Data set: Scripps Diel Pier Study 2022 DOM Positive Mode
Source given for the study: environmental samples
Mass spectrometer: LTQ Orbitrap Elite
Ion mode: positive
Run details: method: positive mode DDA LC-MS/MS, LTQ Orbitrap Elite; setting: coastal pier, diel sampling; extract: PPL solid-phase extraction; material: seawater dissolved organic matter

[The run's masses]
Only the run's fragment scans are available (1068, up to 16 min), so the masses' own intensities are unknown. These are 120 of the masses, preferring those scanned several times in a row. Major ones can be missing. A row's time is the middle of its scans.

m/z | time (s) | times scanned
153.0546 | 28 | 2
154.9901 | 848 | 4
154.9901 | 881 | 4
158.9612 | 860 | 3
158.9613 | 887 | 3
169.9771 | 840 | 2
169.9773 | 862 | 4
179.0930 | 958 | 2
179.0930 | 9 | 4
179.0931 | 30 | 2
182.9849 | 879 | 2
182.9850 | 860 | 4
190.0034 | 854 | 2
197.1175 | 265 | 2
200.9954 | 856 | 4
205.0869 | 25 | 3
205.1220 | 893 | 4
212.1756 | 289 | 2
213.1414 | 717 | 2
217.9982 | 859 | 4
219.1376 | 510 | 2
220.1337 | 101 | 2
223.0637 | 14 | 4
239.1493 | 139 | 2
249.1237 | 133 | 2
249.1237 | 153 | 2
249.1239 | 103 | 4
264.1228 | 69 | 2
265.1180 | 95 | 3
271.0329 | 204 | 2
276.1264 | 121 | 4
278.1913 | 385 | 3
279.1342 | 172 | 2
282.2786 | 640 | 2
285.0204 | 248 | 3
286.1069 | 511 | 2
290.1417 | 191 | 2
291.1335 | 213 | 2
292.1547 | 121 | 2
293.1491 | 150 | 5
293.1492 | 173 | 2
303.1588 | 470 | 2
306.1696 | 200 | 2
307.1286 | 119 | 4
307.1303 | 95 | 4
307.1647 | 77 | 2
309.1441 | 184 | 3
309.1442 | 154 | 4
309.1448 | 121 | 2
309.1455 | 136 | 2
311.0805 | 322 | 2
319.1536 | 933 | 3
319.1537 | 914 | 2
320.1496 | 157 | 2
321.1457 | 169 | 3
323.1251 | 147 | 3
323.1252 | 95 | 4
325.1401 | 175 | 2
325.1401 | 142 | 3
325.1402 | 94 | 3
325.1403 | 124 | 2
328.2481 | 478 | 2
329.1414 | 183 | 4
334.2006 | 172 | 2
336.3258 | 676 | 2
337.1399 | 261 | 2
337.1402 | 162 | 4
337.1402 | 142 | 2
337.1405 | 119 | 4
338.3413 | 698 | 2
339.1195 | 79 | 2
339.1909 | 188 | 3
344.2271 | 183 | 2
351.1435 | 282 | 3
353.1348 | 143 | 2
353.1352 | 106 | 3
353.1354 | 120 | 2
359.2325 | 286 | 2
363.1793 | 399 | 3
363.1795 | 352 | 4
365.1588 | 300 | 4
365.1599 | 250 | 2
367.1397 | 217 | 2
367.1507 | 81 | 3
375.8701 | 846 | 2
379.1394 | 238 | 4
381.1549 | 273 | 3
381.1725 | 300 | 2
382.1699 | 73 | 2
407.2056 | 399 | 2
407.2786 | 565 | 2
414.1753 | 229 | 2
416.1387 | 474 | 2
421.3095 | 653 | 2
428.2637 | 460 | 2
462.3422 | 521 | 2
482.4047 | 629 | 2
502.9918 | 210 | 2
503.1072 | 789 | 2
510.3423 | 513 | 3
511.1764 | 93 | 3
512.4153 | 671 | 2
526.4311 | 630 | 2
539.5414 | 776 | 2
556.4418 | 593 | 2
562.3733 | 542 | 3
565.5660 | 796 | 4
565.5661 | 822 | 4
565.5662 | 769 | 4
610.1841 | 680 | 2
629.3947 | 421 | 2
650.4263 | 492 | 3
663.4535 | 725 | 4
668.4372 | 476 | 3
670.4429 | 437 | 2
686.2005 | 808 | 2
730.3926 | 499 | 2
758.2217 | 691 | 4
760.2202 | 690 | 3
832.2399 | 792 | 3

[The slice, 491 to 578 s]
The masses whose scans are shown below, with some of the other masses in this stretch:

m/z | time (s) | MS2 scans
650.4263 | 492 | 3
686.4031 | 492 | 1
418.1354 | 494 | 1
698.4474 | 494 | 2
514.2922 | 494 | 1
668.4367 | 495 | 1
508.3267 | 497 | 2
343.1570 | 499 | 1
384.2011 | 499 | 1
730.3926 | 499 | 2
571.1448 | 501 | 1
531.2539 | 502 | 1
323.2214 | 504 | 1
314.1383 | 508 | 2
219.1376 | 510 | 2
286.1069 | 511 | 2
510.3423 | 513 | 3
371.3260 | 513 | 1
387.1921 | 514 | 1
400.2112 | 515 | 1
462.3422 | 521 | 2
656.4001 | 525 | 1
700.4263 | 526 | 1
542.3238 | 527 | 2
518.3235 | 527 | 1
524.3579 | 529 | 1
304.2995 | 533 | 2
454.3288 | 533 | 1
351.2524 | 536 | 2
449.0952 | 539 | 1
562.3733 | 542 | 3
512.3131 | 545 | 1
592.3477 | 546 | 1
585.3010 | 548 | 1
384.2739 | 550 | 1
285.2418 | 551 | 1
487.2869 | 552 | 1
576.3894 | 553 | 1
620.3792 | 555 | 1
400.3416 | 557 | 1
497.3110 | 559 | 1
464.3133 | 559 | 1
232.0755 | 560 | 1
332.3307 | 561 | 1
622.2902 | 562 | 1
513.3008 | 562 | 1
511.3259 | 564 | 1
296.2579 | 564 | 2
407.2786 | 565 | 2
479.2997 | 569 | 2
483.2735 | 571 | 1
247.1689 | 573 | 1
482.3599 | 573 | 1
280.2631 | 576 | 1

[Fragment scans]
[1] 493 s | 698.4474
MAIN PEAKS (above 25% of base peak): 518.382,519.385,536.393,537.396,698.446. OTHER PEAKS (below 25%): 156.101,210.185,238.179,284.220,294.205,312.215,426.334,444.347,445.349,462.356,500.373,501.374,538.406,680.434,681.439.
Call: Best ion formula, uncertain: C37H64NO11+. A better scan would help confirm this. Confidence 0.78.
Peak assignments: 156.101 C8H14NO2+; 238.179 C14H24NO2+; 312.215 C17H30NO4+; 518.382 C31H52NO5+; 519.385 C28H55O8+; 536.393 C31H54NO6+; 537.396 C28H57O9+; 698.446 C37H64NO11+ (precursor)

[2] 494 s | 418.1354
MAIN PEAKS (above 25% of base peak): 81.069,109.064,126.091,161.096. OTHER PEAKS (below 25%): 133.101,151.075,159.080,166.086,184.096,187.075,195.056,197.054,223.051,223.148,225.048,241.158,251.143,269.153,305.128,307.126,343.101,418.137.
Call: Mass differences fit C2H5NO2 to 343.101. By mass alone: 166.086 C9H12NO2+, 133.101 C10H13+, 126.091 C7H12NO+, 109.064 C7H9O+, 81.069 C6H9+. No confident formula. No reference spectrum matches.

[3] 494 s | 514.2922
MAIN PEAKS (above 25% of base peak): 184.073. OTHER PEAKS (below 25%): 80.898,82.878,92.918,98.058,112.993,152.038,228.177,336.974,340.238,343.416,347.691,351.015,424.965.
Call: Best ion formula, uncertain: C26H45NO7P+. A better scan would help confirm this.

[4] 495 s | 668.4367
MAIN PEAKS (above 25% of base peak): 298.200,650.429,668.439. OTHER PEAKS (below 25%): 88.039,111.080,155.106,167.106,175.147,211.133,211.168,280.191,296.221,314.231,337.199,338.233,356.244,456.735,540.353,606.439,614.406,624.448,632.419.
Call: By mass alone: 155.106 C9H15O2+, 111.080 C7H11O+, 88.039 C3H6NO2+. No confident formula. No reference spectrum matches.

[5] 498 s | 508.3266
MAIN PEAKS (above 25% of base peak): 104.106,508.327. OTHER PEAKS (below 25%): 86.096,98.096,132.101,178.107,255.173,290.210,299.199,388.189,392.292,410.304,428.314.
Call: Tentatively CCC=CCC=CCC=CCC=CCC=CCC(=O)OCC(O)COC(OCC[N+](C)(C)C)C(=O)[O-] or a related isomer (C28H45NO7, [M+H]+). A better scan would help confirm this. Confidence 0.65.
Peak assignments: 98.096 C6H12N+; 104.106 C5H14NO+; 132.101 C6H14NO2+; 178.107 C7H16NO4+; 392.292 C27H38NO+; 410.304 C27H40NO2+; 428.314 C27H42NO3+; 508.327 C28H46NO7+ (precursor)

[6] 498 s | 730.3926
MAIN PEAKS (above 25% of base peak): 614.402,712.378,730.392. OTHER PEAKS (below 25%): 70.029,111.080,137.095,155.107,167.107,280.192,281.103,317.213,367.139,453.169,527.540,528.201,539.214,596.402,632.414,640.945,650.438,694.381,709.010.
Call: Mass differences fit H2O to 712.378, H3PO4 to 632.414. By mass alone: 137.095 C9H13O+, 111.080 C7H11O+, 70.029 C3H4NO+. No confident formula. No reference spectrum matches.

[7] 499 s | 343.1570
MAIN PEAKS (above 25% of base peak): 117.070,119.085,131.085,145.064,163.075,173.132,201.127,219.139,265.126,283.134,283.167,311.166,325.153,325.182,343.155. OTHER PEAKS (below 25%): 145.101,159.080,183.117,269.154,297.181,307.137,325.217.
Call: By mass alone: 173.132 C13H17+, 145.101 C11H13+, 131.085 C10H11+, 119.085 C9H11+, 117.070 C9H9+. Formula candidates: C17H27O5S+, score 0.29. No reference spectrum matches.

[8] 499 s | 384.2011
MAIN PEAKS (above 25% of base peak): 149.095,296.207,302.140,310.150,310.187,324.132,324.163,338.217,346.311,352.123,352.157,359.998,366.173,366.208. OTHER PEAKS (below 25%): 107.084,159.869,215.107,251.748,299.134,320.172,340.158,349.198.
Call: Ion formula C19H30NO7+; adduct and structure open. A better scan would help confirm this.

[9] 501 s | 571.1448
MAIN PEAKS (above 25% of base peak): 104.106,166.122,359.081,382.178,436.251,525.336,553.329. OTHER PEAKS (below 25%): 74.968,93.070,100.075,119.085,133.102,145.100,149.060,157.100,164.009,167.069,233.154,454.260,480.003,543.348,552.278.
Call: By mass alone: 166.122 C10H16NO+, 157.100 C12H13+, 145.100 C11H13+, 119.085 C9H11+, 104.106 C5H14NO+, 93.070 C7H9+. Often a marker: 104.106 (choline); isomers are possible. No confident formula. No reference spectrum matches.

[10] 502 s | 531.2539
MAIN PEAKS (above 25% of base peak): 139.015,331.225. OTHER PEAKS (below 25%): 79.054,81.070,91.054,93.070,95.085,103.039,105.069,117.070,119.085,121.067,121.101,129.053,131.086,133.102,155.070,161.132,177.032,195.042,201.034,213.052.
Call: By mass alone: 161.132 C12H17+, 155.070 C8H11O3+, 121.101 C9H13+, 119.085 C9H11+, 105.069 C8H9+, 103.039 C4H7O3+, 95.085 C7H11+, 93.070 C7H9+, 91.054 C7H7+, 81.070 C6H9+, 79.054 C6H7+. No confident formula. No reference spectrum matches.

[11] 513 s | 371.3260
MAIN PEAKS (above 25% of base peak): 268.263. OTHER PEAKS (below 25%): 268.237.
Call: Ion formula C21H43N2O3+; adduct and structure open. Confidence 1.00.
Peak assignments: 268.263 C17H34NO+

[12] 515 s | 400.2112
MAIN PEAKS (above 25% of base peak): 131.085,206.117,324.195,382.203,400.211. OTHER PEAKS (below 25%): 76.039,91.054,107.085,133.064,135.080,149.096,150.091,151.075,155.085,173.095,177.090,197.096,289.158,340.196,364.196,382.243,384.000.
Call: Best ion formula, uncertain: C23H30NO5+. Confidence 0.89.
Peak assignments: 76.039 C2H6NO2+; 91.054 C7H7+; 107.085 C8H11+; 131.085 C10H11+; 133.064 C9H9O+; 135.080 C9H11O+; 149.096 C10H13O+; 150.091 C9H12NO+; 151.075 C9H11O2+; 155.085 C12H11+; 173.095 C12H13O+; 177.090 C11H13O2+; 197.096 C14H13O+; 206.117 C12H16NO2+; 289.158 C21H21O+; 324.195 C21H26NO2+; 400.211 C23H30NO5+ (precursor)

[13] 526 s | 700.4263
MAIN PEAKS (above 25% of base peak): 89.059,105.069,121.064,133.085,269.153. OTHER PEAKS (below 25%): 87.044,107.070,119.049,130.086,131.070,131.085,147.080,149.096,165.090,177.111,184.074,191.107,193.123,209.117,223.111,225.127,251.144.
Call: C36H62NO12+; most likely C36H58O12 as [M+NH4]+. No structure assigned. Confidence 0.95.
Peak assignments: 87.044 C4H7O2+; 89.059 C4H9O2+; 105.069 C8H9+; 107.070 C4H11O3+; 119.049 C8H7O+; 121.064 C8H9O+; 131.070 C6H11O3+; 131.085 C10H11+; 133.085 C6H13O3+; 147.080 C10H11O+; 149.096 C10H13O+; 165.090 C10H13O2+; 177.111 C8H17O4+; 191.107 C12H15O2+; 223.111 C16H15O+; 225.127 C16H17O+; 269.153 C18H21O2+

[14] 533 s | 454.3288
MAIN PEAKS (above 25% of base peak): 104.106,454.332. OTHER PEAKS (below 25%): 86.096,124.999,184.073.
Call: Probably LPC O-14:0, C22H48NO6P, as [M+H]+. Confidence 0.79.
Peak assignments: 104.106 C5H14NO+; 184.073 C5H15NO4P+; 454.332 C22H49NO6P+ (precursor)

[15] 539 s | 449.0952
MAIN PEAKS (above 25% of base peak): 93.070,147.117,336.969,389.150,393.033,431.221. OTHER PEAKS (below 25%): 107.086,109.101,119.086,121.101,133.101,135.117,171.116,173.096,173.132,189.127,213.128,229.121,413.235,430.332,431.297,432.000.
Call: By mass alone: 171.116 C13H15+, 133.101 C10H13+, 121.101 C9H13+, 119.086 C9H11+, 109.101 C8H13+, 93.070 C7H9+. No confident formula. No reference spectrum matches.

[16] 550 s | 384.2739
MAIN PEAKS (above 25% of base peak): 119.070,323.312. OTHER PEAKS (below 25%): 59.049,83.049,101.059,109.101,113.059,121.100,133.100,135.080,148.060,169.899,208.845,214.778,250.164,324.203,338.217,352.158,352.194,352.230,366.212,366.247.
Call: Ion formula C21H38NO5+; adduct and structure open. Confidence 0.94.
Peak assignments: 59.049 C3H7O+; 83.049 C5H7O+; 101.059 C5H9O2+; 109.101 C8H13+; 113.059 C6H9O2+; 119.070 C5H11O3+; 121.100 C9H13+; 133.100 C10H13+; 135.080 C9H11O+; 148.060 C5H10NO4+; 250.164 C11H24NO5+

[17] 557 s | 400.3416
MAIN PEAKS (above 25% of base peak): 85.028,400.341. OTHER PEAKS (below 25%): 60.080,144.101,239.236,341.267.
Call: Ion formula C23H46NO4+; adduct and structure open. Confidence 1.00. Class: Fatty Acyls.
Peak assignments: 60.080 C3H10N+; 85.028 C4H5O2+; 144.101 C7H14NO2+; 239.236 C16H31O+; 341.267 C20H37O4+; 400.341 C23H46NO4+ (precursor)

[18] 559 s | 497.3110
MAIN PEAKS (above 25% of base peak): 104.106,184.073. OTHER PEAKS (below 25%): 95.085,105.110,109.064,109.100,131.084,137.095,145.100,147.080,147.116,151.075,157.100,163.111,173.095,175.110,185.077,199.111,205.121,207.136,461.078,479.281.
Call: By mass alone: 163.111 C11H15O+, 151.075 C9H11O2+, 147.116 C11H15+, 145.100 C11H13+, 137.095 C9H13O+, 131.084 C10H11+, 109.100 C8H13+, 104.106 C5H14NO+, 95.085 C7H11+. Often a marker: 104.106 (choline); isomers are possible. No confident formula. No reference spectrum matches.

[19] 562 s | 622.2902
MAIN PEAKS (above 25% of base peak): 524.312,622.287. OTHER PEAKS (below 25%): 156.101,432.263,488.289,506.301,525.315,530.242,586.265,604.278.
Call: Formula C36H42F2NO4P ([M+H]+), rings plus double bonds: 16. No structure assigned.
Peak assignments: 604.278 C36H41F2NO3P+; 622.287 C36H43F2NO4P+ (precursor)

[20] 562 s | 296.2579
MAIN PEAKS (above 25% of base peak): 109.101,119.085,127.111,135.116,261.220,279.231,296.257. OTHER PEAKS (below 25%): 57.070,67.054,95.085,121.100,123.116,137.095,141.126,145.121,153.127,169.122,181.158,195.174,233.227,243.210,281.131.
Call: Ion formula C18H34NO2+; adduct and structure open. Confidence 0.98.
Peak assignments: 57.070 C4H9+; 67.054 C5H7+; 95.085 C7H11+; 109.101 C8H13+; 119.085 C9H11+; 121.100 C9H13+; 123.116 C9H15+; 127.111 C8H15O+; 135.116 C10H15+; 137.095 C9H13O+; 141.126 C9H17O+; 145.121 C8H17O2+; 153.127 C10H17O+; 169.122 C10H17O2+; 181.158 C12H21O+; 195.174 C13H23O+; 243.210 C18H27+; 261.220 C18H29O+; 279.231 C18H31O2+; 296.257 C18H34NO2+ (precursor)

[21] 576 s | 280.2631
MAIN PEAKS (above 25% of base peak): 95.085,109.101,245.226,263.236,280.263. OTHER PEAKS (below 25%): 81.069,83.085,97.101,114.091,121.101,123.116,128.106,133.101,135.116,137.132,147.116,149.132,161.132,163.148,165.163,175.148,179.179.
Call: Probably FA 18:2 amide, C18H33NO, as [M+H]+. Confidence 0.72.
Peak assignments: 81.069 C6H9+; 83.085 C6H11+; 95.085 C7H11+; 97.101 C7H13+; 109.101 C8H13+; 114.091 C6H12NO+; 121.101 C9H13+; 123.116 C9H15+; 128.106 C7H14NO+; 133.101 C10H13+; 135.116 C10H15+; 137.132 C10H17+; 147.116 C11H15+; 149.132 C11H17+; 163.148 C12H19+; 165.163 C12H21+; 179.179 C13H23+; 245.226 C18H29+; 263.236 C18H31O+; 280.263 C18H34NO+ (precursor)

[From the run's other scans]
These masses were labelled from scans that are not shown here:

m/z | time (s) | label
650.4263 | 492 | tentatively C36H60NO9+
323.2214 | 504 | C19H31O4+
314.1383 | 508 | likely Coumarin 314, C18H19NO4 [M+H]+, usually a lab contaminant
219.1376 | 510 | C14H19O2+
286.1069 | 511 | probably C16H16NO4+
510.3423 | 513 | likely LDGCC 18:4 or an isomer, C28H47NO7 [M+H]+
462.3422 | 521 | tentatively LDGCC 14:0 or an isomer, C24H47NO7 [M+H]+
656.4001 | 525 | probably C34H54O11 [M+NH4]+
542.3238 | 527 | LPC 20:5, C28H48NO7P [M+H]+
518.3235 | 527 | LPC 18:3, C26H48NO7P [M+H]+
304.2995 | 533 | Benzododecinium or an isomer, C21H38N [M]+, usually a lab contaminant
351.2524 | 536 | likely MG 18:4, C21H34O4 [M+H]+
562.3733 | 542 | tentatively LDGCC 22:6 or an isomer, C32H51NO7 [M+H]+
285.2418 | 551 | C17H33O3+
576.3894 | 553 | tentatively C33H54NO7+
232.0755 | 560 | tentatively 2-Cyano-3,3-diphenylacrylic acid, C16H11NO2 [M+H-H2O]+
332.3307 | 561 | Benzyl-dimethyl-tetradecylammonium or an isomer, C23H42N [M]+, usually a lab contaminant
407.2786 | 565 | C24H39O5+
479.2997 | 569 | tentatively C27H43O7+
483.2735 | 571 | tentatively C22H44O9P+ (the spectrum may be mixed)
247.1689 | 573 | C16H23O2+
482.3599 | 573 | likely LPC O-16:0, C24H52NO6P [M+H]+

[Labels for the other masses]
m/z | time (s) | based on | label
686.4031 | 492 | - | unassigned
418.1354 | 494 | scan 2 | unassigned
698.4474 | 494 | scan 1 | tentatively C37H64NO11+
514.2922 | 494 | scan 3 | tentatively C26H45NO7P+
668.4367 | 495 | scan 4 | unassigned
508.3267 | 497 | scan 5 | tentatively CCC=CCC=CCC=CCC=CCC=CCC(=O)OCC(O)COC(OCC[N+](C)(C)C)C(=O)[O-] or an isomer, C28H45NO7 [M+H]+
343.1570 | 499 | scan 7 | unassigned
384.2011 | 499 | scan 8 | probably C19H30NO7+
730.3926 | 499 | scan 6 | unassigned
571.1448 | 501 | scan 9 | unassigned
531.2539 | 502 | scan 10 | unassigned
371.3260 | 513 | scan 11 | C21H43N2O3+
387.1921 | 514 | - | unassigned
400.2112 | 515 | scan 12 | tentatively C23H30NO5+
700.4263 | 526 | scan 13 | probably C36H58O12 [M+NH4]+
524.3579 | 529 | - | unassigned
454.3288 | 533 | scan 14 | likely LPC O-14:0, C22H48NO6P [M+H]+
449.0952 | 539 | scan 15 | unassigned
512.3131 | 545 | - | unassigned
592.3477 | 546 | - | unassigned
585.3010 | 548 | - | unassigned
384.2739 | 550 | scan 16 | C21H38NO5+
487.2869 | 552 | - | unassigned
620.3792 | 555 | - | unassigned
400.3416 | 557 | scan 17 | C23H46NO4+
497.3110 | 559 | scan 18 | unassigned
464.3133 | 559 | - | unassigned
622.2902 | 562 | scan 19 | probably C36H42F2NO4P [M+H]+
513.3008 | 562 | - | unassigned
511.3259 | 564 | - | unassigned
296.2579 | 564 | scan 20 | C18H34NO2+
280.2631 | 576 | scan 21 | likely FA 18:2 amide, C18H33NO [M+H]+